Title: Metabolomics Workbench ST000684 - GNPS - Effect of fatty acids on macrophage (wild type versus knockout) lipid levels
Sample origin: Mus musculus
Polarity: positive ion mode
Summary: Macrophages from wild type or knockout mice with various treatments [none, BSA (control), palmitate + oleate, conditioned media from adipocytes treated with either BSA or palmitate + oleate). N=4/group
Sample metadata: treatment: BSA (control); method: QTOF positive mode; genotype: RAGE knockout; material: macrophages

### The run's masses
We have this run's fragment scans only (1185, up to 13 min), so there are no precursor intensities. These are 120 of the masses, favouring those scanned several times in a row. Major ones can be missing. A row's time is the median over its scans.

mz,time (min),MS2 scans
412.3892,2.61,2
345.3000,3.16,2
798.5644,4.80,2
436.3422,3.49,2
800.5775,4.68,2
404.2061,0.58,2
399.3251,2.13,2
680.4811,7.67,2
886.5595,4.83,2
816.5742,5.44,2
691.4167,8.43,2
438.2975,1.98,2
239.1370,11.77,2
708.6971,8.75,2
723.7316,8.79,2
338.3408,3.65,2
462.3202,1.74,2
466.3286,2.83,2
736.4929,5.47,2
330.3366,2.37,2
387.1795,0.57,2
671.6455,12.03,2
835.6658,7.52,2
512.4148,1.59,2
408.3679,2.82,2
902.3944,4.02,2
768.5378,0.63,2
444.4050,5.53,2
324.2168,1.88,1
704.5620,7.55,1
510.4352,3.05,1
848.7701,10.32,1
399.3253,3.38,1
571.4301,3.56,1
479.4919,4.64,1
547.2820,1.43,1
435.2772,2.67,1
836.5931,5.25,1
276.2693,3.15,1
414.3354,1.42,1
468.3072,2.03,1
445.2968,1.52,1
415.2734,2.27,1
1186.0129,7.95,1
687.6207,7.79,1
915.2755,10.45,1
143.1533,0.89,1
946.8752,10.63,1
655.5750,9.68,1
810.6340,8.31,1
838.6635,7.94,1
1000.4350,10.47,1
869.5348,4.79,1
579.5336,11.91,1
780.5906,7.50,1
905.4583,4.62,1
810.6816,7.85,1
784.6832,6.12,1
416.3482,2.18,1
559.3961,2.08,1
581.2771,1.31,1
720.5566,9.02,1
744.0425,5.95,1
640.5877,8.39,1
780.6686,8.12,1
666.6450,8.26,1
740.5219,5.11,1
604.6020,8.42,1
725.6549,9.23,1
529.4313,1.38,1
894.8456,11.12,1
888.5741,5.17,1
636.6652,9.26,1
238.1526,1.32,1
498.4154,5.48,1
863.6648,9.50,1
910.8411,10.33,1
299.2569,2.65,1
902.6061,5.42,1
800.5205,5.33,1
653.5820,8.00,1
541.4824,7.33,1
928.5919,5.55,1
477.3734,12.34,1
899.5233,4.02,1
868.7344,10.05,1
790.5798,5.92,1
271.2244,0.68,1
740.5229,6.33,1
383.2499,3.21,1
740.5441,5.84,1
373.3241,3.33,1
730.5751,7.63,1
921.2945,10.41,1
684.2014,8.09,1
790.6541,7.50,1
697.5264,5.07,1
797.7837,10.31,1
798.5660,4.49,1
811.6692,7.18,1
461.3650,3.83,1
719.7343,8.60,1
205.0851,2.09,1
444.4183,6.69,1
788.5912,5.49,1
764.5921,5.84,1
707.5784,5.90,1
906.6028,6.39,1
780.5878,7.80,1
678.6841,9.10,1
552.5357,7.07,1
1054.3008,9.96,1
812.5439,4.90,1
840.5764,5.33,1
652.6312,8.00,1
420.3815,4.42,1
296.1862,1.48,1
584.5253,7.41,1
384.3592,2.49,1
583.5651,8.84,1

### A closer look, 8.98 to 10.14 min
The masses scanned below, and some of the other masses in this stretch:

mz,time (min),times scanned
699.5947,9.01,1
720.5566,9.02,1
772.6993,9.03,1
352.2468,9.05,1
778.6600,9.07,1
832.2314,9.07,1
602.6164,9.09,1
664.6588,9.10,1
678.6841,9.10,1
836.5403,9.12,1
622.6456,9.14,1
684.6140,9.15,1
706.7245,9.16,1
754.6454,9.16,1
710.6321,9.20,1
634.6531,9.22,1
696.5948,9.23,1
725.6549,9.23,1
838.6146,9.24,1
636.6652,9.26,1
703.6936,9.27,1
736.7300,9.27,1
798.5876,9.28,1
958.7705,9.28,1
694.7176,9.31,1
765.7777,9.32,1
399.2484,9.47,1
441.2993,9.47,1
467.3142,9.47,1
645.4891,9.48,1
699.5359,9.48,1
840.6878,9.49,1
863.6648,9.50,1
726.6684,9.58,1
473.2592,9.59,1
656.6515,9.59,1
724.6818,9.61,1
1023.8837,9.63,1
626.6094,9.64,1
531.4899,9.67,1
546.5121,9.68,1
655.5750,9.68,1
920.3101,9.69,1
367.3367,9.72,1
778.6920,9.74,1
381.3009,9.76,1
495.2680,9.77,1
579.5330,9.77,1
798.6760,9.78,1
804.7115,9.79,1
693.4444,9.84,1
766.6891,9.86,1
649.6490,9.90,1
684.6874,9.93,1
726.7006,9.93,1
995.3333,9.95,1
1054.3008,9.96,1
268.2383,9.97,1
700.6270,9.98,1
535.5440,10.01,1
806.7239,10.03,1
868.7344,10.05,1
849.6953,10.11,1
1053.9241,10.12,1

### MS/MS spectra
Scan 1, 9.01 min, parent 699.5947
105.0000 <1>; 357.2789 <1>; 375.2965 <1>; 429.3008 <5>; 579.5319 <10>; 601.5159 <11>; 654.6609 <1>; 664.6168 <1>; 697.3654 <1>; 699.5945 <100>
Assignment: Reads as inorganic or metal-containing ion.

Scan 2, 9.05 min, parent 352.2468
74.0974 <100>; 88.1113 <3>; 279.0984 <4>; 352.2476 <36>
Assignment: Ion formula C20H34NO4+; adduct and structure open. A better scan would help confirm this.

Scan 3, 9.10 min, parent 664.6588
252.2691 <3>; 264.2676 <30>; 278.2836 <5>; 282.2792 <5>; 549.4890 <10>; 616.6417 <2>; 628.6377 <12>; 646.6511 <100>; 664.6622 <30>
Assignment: Cer 18:1;O2/25:0, C43H85NO3, [M+H]+; ceramide by its class-specific fragments. Double-bond positions are not determined.
Peak assignments:
  264.2676 C18H34N+
  278.2836 C19H36N+
  282.2792 C18H36NO+
  628.6377 C43H82NO+ (loss of 2 H2O)
  646.6511 C43H84NO2+ (loss of H2O)
  664.6622 C43H86NO3+ precursor

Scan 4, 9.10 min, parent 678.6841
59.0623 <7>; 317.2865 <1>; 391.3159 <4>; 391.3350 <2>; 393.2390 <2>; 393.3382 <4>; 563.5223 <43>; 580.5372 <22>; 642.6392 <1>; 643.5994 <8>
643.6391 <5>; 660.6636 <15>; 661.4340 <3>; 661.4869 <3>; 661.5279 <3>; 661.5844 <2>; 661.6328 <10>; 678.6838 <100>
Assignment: Reads as inorganic or metal-containing ion. A better scan would help confirm this.

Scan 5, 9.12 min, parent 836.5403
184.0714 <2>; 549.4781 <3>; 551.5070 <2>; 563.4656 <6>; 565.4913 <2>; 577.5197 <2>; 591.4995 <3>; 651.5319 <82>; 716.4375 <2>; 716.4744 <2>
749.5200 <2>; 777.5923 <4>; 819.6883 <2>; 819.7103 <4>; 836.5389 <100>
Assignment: Level 3: PS 40:6 | C46H78NO10P | [M+H]+.
Peak assignments:
  563.4656 C35H63O5+
  836.5389 C46H79NO10P+ precursor

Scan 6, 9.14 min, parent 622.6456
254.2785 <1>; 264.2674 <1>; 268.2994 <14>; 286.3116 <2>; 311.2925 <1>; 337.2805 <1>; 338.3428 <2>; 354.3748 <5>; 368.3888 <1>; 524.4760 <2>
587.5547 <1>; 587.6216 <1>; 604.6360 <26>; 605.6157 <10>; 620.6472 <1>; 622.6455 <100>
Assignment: Likely formula C41H83NO2 ([M+H]+, ion C41H84NO2+). Class: Fatty Acyls.
Peak assignments:
  264.2674 C18H34N+
  268.2994 C18H38N+
  286.3116 C18H40NO+
  311.2925 C20H39O2+
  338.3428 C22H44NO+
  604.6360 C41H82NO+ (loss of H2O)
  622.6455 C41H84NO2+ precursor
Chance of each structure for C41H83NO2 [M+H]+:
  CCCCCCCCCCCCCCCCCCCCCCC(=O)NC(C)C(O)CCCCCCCCCCCCCCC (in silico) (0.19)
  none of these (0.81)

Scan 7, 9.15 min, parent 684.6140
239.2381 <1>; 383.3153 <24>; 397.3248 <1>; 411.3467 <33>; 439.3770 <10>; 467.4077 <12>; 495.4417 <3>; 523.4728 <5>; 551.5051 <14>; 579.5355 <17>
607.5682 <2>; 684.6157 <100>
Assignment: Ion formula C41H82NO6+; adduct and structure open. Class: Glycerolipids.
Peak assignments:
  383.3153 C23H43O4+
  411.3467 C25H47O4+
  439.3770 C27H51O4+
  467.4077 C29H55O4+
  495.4417 C31H59O4+
  523.4728 C33H63O4+
  579.5355 C37H71O4+
  607.5682 C39H75O4+ (loss of C2H7NO2)
  684.6157 C41H82NO6+ precursor

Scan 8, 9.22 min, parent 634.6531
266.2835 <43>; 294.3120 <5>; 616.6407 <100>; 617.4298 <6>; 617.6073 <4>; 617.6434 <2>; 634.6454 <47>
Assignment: Ion formula C42H84NO2+; adduct and structure open.
Peak assignments:
  266.2835 C18H36N+
  616.6407 C42H82NO+ (loss of H2O)
  634.6454 C42H84NO2+ precursor

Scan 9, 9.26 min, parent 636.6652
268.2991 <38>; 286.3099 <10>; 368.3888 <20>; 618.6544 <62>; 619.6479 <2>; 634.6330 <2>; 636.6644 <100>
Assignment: Tentatively N-[(2S,3R)-3-hydroxyoctadecan-2-yl]tetracosanamide, CCCCCCCCCCCCCCCCCCCCCCCC(=O)NC(C)C(O)CCCCCCCCCCCCCCC or a related isomer (C42H85NO2, [M+H]+).
Peak assignments:
  268.2991 C18H38N+
  286.3099 C18H40NO+
  368.3888 C24H50NO+
  618.6544 C42H84NO+ (loss of H2O)
  636.6644 C42H86NO2+ precursor

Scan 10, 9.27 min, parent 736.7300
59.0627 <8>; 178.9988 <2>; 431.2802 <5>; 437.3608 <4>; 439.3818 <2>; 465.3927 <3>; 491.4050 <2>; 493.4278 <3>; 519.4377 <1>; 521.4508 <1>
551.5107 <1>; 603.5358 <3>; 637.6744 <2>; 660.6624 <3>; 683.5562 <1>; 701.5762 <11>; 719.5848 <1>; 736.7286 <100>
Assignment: No confident match or formula.

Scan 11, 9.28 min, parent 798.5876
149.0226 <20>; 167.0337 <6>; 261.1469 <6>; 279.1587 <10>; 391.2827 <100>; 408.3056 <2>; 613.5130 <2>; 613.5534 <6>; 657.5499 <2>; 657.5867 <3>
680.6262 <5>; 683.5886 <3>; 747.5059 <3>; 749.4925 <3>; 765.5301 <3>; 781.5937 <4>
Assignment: Tentative composition C48H80NO8+. Another ion of the same compound would help confirm this.
Peak assignments:
  149.0226 C8H5O3+
  167.0337 C8H7O4+
  261.1469 C16H21O3+
  279.1587 C16H23O4+
  391.2827 C24H39O4+
  613.5534 C41H73O3+

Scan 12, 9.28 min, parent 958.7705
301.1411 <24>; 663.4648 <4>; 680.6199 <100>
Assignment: Tentative composition C56H105NNaO9+. Another ion of the same compound would help confirm this.
Peak assignments:
  301.1411 C16H22NaO4+
  680.6199 C42H82NO5+

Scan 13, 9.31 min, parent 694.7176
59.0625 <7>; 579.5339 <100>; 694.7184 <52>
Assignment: Reads as inorganic or metal-containing ion.

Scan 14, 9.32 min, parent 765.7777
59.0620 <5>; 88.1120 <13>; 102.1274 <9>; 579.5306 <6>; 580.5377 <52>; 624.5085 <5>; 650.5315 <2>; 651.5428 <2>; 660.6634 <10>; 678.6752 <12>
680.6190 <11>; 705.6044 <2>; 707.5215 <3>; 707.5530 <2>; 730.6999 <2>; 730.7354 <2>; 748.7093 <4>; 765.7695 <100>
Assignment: By mass alone: 102.1274 C6H16N+, 88.1120 C5H14N+.

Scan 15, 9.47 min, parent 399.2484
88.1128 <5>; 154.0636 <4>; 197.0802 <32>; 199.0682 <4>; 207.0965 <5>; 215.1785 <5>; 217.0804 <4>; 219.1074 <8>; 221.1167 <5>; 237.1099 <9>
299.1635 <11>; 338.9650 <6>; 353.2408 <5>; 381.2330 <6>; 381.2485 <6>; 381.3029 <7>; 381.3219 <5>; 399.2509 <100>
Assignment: Tentative composition C18H40O7P+. A better scan would help confirm this.

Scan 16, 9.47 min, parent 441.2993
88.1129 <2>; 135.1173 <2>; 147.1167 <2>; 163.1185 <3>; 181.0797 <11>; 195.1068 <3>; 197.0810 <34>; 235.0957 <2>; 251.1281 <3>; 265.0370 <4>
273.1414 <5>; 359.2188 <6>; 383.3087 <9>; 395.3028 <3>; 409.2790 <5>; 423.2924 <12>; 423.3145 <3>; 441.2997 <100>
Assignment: By mass alone: 147.1167 C11H15+, 135.1173 C10H15+.

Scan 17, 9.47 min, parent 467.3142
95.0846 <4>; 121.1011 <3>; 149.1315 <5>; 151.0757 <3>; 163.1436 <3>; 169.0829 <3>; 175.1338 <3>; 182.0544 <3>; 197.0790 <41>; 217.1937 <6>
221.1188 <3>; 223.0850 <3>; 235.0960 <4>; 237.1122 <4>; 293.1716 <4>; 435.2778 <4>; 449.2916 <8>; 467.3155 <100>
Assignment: By mass alone: 163.1436 C7H19N2O2+, 151.0757 C9H11O2+, 149.1315 C11H17+, 121.1011 C9H13+, 95.0846 C7H11+.

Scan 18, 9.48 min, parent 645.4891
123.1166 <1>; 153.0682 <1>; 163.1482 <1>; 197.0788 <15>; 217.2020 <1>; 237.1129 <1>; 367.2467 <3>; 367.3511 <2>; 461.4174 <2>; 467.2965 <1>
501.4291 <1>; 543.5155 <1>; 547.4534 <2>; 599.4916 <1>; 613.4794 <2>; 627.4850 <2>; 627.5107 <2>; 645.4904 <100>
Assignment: By mass alone: 163.1482 C12H19+, 123.1166 C9H15+.

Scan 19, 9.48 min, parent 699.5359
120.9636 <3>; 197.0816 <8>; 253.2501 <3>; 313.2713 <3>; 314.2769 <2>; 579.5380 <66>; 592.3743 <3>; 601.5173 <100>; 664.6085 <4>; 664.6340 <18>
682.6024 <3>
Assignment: Reads as inorganic or metal-containing ion.

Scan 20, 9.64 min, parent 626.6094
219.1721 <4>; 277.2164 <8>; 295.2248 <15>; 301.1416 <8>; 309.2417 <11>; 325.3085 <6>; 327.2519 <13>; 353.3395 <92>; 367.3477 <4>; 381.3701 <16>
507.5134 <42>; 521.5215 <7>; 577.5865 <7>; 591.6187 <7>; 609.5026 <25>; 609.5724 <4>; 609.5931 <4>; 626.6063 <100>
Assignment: Tentative composition C39H80NO4+.
Peak assignments:
  277.2164 C18H29O2+
  295.2248 C18H31O3+
  309.2417 C19H33O3+
  325.3085 C21H41O2+
  327.2519 C19H35O4+
  353.3395 C23H45O2+
  381.3701 C25H49O2+
  507.5134 C34H67O2+
  626.6063 C39H80NO4+ precursor
Chance of each structure for C39H76O4 [M+NH4]+:
  2-octadecanoyloxypropyl octadecanoate, CCCCCCCCCCCCCCCCCC(=O)OCC(C)OC(=O)CCCCCCCCCCCCCCCCC (0.20)
  2-(16-methylheptadecanoyloxy)propyl 16-methylheptadecanoate, CC(C)CCCCCCCCCCCCCCC(=O)OCC(C)OC(=O)CCCCCCCCCCCCCCC(C)C (0.04)
  3-dodecanoyloxypentadecan-2-yl dodecanoate, CCCCCCCCCCCCC(OC(=O)CCCCCCCCCCC)C(C)OC(=O)CCCCCCCCCCC (0.03)
  none of these (0.73)

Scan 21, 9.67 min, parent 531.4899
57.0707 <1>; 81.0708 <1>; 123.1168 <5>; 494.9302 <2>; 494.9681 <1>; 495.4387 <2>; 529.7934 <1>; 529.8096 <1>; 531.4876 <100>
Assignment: By mass alone: 123.1168 C9H15+, 57.0707 C4H9+.

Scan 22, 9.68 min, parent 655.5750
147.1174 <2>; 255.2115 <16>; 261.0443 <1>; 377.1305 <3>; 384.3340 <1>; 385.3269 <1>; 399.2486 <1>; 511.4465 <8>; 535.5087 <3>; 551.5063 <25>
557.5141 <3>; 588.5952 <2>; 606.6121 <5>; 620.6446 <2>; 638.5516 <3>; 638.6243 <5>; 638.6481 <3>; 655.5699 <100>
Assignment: Formula candidates: C37H75N4O5+ 0.14. By mass alone: 147.1174 C11H15+.

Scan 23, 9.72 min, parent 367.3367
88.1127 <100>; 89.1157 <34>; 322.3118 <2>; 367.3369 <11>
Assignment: Tentative composition C27H43+. May be an in-source fragment. Some main peaks are unassigned, so the spectrum may be mixed.

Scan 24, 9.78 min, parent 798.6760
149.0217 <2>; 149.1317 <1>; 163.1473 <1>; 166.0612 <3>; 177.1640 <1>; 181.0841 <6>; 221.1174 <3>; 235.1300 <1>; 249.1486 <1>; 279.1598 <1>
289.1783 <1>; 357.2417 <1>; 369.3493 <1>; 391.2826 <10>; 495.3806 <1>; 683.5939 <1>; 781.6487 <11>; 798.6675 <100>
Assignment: Neutral losses: NH3 to 781.6487. By mass alone: 163.1473 C12H19+, 149.1317 C11H17+.

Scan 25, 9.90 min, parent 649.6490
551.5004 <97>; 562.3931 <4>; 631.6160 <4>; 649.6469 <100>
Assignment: Reads as inorganic or metal-containing ion.

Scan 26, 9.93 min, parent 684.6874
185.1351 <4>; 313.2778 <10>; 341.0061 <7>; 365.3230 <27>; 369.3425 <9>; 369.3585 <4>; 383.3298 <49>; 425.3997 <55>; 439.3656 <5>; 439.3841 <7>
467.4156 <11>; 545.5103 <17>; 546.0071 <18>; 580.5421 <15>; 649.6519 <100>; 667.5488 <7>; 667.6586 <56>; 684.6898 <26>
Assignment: Tentative composition C43H90NO4+.

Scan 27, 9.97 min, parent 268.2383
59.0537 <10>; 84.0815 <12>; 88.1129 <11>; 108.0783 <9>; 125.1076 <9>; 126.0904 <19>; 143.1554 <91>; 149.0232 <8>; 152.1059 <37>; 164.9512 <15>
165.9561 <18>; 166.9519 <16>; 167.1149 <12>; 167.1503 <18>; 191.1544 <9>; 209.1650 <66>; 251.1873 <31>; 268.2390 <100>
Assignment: Neutral losses: C3H9N to 209.1650. By mass alone: 125.1076 C7H13N2+, 88.1129 C5H14N+, 84.0815 C5H10N+.

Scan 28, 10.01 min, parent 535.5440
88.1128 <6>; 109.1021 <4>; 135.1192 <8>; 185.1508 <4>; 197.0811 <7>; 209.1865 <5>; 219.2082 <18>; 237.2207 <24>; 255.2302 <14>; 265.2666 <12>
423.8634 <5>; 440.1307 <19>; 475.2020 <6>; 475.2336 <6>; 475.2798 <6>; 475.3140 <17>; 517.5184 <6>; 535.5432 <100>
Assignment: By mass alone: 88.1128 C5H14N+.

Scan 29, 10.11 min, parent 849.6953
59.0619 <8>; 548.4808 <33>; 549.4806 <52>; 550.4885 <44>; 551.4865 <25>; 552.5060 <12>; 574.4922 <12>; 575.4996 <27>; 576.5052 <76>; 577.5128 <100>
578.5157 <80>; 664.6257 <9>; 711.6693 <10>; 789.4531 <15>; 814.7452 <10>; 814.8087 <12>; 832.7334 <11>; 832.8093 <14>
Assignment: Ion formula C53H94NaO6+; adduct and structure open. Another ion of the same compound would help confirm this.

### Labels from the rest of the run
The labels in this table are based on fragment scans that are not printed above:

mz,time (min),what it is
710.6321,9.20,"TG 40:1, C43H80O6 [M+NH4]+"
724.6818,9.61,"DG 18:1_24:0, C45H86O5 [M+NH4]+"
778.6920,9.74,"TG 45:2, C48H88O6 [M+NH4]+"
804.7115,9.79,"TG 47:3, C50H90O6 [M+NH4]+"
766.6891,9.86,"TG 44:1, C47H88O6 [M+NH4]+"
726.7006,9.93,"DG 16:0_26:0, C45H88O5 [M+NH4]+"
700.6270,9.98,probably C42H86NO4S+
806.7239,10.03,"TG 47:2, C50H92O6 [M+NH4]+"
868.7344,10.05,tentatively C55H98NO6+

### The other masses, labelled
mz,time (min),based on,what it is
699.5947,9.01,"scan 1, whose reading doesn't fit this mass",unknown
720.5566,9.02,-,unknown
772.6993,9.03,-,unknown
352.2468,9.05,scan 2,probably C20H34NO4+
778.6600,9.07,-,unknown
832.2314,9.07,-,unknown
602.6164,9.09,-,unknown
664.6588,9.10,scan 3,"Cer 18:1;O2/25:0, C43H85NO3 [M+H]+"
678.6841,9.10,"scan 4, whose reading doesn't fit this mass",unknown
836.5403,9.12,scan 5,"PS 40:6, C46H78NO10P [M+H]+"
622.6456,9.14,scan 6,probably C41H83NO2 [M+H]+
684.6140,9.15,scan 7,C41H82NO6+
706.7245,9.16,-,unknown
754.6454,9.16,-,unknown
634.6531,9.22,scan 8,C42H84NO2+
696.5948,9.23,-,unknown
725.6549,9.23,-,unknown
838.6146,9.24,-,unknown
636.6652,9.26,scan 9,"tentatively N-[(2S,3R)-3-hydroxyoctadecan-2-yl]tetracosanamide or an isomer, C42H85NO2 [M+H]+"
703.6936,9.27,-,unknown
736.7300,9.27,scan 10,unknown
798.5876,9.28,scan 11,tentatively C48H80NO8+
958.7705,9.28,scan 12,tentatively C56H105NNaO9+
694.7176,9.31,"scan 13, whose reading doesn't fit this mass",unknown
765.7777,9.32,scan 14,unknown
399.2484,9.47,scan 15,tentatively C18H40O7P+
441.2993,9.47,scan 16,unknown
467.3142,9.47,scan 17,unknown
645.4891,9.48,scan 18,unknown
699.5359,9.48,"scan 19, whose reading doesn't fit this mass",unknown
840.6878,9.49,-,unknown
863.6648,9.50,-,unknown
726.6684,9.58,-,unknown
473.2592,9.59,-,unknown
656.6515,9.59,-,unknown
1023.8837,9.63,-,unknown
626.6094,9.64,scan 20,tentatively C39H80NO4+
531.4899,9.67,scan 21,unknown
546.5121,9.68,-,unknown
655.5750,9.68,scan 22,unknown
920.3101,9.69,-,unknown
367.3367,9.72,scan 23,tentatively C27H43+ (the spectrum may be mixed)
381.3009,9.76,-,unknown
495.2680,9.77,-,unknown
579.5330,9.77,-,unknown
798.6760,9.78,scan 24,unknown
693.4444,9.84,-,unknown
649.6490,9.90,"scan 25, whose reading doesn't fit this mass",unknown
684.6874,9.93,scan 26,tentatively C43H90NO4+
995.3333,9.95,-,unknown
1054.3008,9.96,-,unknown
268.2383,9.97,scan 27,unknown
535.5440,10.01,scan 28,unknown
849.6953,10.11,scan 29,probably C53H94NaO6+
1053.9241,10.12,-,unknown